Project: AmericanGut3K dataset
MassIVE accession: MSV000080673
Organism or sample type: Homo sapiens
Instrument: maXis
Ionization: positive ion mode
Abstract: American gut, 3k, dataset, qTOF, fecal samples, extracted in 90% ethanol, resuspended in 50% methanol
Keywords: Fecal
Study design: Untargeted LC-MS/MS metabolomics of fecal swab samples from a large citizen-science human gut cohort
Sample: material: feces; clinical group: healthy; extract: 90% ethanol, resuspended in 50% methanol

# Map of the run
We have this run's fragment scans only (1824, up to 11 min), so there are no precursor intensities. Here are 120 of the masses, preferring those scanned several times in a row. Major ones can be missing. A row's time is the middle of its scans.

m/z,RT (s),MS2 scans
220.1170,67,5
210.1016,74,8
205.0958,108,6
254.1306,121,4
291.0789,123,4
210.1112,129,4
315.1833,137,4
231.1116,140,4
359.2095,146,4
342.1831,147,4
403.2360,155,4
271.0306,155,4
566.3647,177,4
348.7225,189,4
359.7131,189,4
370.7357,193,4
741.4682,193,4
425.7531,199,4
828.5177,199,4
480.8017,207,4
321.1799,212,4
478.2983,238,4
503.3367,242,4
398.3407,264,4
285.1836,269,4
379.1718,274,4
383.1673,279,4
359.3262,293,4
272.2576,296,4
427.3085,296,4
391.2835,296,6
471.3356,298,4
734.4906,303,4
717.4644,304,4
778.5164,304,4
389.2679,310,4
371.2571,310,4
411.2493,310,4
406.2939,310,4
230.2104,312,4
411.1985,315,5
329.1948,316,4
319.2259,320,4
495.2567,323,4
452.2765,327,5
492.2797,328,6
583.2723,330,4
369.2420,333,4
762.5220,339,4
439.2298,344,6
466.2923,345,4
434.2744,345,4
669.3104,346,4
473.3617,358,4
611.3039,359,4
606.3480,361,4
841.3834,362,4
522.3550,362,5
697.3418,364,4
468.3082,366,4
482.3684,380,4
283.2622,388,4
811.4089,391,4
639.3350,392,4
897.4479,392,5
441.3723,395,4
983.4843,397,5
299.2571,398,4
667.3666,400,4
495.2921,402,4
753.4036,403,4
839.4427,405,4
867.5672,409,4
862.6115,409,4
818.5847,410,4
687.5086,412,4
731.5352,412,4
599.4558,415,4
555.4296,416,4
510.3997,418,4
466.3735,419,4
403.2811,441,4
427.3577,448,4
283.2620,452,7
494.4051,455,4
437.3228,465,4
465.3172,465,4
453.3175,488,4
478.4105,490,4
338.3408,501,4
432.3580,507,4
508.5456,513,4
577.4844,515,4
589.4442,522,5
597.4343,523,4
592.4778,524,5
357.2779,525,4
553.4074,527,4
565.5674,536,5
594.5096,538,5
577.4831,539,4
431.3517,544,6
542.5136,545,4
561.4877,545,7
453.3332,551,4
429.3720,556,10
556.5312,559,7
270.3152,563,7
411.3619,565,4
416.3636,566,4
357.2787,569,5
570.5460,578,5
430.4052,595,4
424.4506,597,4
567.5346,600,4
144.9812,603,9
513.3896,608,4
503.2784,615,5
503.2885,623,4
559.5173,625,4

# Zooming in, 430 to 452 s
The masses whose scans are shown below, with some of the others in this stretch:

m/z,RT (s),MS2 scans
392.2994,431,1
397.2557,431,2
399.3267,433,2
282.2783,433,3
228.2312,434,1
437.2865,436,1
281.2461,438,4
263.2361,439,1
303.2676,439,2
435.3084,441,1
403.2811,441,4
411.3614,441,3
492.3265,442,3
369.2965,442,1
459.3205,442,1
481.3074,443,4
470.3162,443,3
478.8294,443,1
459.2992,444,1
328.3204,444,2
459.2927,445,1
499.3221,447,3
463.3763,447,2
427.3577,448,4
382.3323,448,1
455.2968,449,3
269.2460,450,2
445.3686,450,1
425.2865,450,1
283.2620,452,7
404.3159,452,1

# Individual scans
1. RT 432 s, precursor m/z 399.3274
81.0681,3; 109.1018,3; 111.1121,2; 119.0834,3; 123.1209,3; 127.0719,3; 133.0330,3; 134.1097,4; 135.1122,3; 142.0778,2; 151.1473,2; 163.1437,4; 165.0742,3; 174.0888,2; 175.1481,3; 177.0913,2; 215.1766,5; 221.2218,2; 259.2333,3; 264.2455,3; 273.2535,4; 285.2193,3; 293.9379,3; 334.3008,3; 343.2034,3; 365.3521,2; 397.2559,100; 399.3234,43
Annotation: Ion formula probably C27H43O2+. This scan alone may not settle the call. Much of the strong signal is not assigned to this ion.

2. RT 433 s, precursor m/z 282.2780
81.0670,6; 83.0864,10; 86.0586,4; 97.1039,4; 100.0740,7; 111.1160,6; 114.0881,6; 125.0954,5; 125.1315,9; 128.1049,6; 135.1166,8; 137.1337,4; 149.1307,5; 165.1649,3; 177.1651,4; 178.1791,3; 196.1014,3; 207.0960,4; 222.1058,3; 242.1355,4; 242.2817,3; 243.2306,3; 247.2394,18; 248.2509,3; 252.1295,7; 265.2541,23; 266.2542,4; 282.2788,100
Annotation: Composition C18H36NO+; not identified further.

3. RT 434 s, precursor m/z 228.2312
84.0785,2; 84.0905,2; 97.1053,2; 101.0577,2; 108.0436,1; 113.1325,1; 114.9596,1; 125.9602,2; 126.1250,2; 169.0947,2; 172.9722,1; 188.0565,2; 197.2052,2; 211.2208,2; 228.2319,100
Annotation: Composition C14H30NO+; not identified further. This scan alone may not settle the call.

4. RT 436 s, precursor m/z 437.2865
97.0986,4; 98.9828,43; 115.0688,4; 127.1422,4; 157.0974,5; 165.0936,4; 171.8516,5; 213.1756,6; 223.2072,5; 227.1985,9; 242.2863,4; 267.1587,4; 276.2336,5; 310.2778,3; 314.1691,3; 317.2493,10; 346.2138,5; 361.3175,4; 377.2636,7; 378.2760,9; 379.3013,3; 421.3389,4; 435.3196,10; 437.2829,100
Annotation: Ion formula probably C23H42NaO6+. This scan alone may not settle the call. Estimated probability 0.70.
Peak formulas, by exact mass:
  227.1985: C14H27O2+
  267.1587: C15H23O4+
  377.2636: C21H38NaO4+ loss of C2H4O2
  378.2760: C23H38O4+•
  437.2829: precursor

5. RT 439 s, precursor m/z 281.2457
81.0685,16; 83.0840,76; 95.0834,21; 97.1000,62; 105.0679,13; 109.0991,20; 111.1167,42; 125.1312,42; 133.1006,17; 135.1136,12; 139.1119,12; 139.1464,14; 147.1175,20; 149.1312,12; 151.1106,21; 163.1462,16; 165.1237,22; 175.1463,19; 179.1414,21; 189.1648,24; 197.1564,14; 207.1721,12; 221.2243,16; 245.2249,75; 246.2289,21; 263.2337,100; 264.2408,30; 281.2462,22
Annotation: Ion C18H33O2+, likely [M+H]+ of C18H32O2; structure open. Estimated probability 0.82. Likely class: Fatty Acyls.
Peak formulas, by exact mass:
  81.0685: C6H9+
  83.0840: C6H11+ loss of C12H22O2
  97.1000: C7H13+ loss of C11H20O2
  111.1167: C8H15+ loss of C10H18O2
  125.1312: C9H17+ loss of C9H16O2
  133.1006: C10H13+
  139.1464: C10H19+ loss of C8H14O2
  149.1312: C11H17+ loss of C7H16O2
  151.1106: C10H15O+ loss of C8H18O
  163.1462: C12H19+ loss of C6H14O2
  179.1414: C12H19O+ loss of C6H14O
  207.1721: C14H23O+ loss of C4H10O
  221.2243: C16H29+ loss of C2H4O2
  245.2249: C18H29+ loss of 2 H2O
  263.2337: C18H31O+ loss of H2O
  281.2462: precursor

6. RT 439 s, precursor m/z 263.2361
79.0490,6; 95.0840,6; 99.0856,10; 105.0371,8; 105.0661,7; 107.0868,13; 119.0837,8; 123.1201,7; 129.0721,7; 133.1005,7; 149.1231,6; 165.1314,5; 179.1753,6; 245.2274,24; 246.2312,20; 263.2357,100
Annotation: Ion formula probably C18H31O+.

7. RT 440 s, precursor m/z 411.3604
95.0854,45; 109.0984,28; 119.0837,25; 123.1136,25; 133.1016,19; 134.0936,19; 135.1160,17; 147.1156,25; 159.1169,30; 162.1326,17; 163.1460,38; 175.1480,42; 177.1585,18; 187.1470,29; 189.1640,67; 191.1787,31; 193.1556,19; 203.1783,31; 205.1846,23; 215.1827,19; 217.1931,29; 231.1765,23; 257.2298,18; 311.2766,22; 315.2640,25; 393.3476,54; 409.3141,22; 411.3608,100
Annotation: Ion formula probably C29H47O+.

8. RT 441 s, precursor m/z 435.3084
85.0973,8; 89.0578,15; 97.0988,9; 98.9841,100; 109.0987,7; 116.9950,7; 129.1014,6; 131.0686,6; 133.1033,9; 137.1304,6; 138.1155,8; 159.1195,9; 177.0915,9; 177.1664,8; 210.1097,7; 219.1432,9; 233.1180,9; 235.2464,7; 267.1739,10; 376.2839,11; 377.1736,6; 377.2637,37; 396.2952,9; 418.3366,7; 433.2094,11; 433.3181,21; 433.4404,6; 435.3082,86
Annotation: Ion formula probably C24H44NaO5+. This ion alone may not settle the call. Estimated probability 0.58.
Peak formulas, by exact mass:
  131.0686: C6H11O3+
  435.3082: precursor

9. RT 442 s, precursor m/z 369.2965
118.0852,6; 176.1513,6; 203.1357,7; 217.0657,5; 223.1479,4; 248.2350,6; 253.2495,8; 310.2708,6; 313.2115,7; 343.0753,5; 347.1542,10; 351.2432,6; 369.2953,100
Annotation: Composition C20H42NaO4+; not identified further. This ion alone may not settle the call.

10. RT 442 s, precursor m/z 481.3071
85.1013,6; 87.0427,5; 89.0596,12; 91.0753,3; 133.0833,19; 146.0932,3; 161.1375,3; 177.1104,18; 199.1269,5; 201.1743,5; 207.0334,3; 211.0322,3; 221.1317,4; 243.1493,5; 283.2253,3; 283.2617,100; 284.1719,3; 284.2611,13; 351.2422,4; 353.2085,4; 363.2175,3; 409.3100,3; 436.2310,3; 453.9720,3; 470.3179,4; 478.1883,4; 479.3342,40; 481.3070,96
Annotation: By mass alone: 89.0596 C4H9O2+, 85.1013 C6H13+. No confident formula. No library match.

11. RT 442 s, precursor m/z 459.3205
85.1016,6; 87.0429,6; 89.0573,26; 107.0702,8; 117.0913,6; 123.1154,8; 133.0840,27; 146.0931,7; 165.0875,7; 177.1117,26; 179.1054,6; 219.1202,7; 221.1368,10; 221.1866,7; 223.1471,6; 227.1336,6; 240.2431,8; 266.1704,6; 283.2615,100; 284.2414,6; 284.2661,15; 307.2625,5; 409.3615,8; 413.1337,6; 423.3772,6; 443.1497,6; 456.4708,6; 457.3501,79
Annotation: Ion formula probably C27H43N2O4+. This scan alone may not settle the call. Estimated probability 0.69.
Peak formulas, by exact mass:
  85.1016: C6H13+
  87.0429: C4H7O2+
  107.0702: C4H11O3+
  123.1154: C9H15+
  179.1054: C11H15O2+
  223.1471: C17H19+
  283.2615: C18H35O2+ loss of C9H8N2O2
  307.2625: C20H35O2+ loss of C7H8N2O2

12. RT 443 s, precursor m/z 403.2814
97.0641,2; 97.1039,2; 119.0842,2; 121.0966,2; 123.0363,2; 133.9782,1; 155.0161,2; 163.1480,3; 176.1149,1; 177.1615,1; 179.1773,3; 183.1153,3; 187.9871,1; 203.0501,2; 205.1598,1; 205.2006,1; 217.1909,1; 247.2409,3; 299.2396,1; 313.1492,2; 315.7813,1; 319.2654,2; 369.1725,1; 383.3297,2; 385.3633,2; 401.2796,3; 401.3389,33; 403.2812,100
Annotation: Ion formula probably C23H40NaO4+. This ion alone may not settle the call.

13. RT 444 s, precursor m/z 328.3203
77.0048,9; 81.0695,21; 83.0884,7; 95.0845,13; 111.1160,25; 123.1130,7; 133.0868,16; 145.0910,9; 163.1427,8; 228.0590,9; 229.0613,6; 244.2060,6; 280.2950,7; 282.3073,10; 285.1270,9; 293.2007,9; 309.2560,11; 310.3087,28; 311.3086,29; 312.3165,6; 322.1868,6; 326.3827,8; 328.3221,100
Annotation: Losses from the precursor: H2O to 310.3087. By mass alone: 111.1160 C8H15+, 95.0845 C7H11+, 81.0695 C6H9+. No confident formula. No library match.

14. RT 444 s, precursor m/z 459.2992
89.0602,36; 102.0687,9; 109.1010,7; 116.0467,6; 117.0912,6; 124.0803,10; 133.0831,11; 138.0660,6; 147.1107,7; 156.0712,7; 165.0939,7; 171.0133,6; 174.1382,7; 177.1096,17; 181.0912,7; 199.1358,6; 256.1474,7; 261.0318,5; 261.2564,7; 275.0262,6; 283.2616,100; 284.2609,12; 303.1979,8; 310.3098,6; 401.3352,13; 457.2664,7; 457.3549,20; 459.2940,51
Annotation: By mass alone: 147.1107 C6H15N2O2+, 117.0912 C6H13O2+, 109.1010 C8H13+. No confident formula. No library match.

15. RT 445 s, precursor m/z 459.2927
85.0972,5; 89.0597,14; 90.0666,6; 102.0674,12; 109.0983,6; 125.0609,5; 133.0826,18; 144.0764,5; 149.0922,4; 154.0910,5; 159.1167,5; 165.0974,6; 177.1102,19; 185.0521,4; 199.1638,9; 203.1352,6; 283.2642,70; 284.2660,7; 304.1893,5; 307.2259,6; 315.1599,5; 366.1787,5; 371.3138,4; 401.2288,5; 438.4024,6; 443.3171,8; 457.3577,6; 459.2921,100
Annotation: Ion formula probably C24H43O8+. This scan alone may not settle the call.

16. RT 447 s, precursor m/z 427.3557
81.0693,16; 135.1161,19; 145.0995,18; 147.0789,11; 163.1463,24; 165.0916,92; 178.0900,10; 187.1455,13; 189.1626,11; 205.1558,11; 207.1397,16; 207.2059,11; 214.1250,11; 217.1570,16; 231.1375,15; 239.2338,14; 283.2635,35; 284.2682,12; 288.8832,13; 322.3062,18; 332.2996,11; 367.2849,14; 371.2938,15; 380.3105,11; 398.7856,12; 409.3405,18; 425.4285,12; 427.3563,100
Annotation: Composition C29H47O2+; not identified further. This scan alone may not settle the call.

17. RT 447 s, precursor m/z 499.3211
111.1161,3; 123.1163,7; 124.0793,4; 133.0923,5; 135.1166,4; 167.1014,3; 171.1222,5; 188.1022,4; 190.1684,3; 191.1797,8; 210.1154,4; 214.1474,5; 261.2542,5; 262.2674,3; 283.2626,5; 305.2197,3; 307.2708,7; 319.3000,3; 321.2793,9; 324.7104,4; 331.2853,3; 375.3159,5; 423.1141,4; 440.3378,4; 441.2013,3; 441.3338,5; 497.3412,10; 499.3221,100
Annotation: By mass alone: 171.1222 C7H15N4O+, 135.1166 C10H15+, 123.1163 C9H15+, 111.1161 C8H15+. No confident formula. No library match.

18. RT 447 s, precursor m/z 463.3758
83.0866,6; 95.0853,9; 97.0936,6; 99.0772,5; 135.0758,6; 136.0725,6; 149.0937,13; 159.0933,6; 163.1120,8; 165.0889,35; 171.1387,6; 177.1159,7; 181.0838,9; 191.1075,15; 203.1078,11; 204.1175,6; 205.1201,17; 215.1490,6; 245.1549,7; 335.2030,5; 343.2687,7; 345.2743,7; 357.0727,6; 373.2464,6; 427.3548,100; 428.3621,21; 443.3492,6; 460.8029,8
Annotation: Composition C29H51O4+; not identified further. This scan alone may not settle the call. Estimated probability 0.95.
Peak formulas, by exact mass:
  95.0853: C7H11+
  165.0889: C10H13O2+
  181.0838: C10H13O3+
  205.1201: C13H17O2+
  345.2743: C23H37O2+ loss of C6H14O2
  427.3548: C29H47O2+ loss of 2 H2O
  428.3621: C29H48O2+•

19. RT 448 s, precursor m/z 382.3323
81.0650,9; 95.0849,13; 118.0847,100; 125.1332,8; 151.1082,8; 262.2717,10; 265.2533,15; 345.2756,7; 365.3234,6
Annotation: A weak lead: FA 18:1 amide of valine, C23H43NO3, [M+H]+. This scan alone may not settle the call. Estimated probability 0.62.
Peak formulas, by exact mass:
  95.0849: C7H11+
  118.0847: C5H12NO2+

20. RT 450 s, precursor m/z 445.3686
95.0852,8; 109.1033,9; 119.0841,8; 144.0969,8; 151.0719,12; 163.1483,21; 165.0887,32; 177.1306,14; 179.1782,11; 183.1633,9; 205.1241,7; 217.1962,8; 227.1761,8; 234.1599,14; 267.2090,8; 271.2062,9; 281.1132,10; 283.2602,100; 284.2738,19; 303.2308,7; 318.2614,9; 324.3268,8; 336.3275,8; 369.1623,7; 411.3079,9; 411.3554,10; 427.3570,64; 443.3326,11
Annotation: Composition C29H49O3+; not identified further. This scan alone may not settle the call.

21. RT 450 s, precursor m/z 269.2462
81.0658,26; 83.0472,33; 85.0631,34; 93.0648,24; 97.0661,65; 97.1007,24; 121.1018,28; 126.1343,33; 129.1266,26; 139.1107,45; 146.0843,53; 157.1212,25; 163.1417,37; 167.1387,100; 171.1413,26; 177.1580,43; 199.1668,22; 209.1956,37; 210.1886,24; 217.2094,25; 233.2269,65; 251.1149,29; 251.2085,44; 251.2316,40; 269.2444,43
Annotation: Composition C17H33O2+; not identified further. This scan alone may not settle the call. Much of the strong signal is not assigned to this ion.

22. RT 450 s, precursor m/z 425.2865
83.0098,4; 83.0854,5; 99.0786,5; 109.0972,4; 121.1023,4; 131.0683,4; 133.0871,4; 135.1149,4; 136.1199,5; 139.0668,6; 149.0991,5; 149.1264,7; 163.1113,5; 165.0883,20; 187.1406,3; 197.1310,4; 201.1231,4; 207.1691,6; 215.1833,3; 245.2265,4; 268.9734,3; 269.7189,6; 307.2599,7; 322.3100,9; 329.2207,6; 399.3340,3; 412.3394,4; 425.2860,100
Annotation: Ion formula probably C22H42NaO6+. This scan alone may not settle the call.

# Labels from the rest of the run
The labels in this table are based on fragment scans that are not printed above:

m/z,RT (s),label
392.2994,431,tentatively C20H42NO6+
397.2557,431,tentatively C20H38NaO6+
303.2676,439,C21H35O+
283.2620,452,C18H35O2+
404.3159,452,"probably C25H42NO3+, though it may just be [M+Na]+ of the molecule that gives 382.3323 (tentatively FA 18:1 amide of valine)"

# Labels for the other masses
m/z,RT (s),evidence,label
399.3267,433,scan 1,tentatively C27H43O2+ (the spectrum may be mixed)
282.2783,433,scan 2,probably C18H36NO+
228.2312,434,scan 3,probably C14H30NO+
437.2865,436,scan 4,tentatively C23H42NaO6+
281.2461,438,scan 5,probably C18H32O2 [M+H]+
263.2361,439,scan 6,tentatively C18H31O+
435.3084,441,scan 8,tentatively C24H44NaO5+
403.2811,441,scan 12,tentatively C23H40NaO4+
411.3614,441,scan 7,tentatively C29H47O+
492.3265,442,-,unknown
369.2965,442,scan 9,probably C20H42NaO4+
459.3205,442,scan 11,tentatively C27H43N2O4+
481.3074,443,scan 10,unknown
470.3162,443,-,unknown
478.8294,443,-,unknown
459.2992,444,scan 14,unknown
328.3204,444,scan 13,unknown
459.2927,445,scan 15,tentatively C24H43O8+
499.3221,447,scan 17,unknown
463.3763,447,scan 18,probably C29H51O4+
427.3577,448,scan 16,probably C29H47O2+
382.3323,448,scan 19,"tentatively FA 18:1 amide of valine, C23H43NO3 [M+H]+"
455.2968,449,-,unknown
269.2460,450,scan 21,probably C17H33O2+ (the spectrum may be mixed)
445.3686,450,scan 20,probably C29H49O3+
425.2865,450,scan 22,tentatively C22H42NaO6+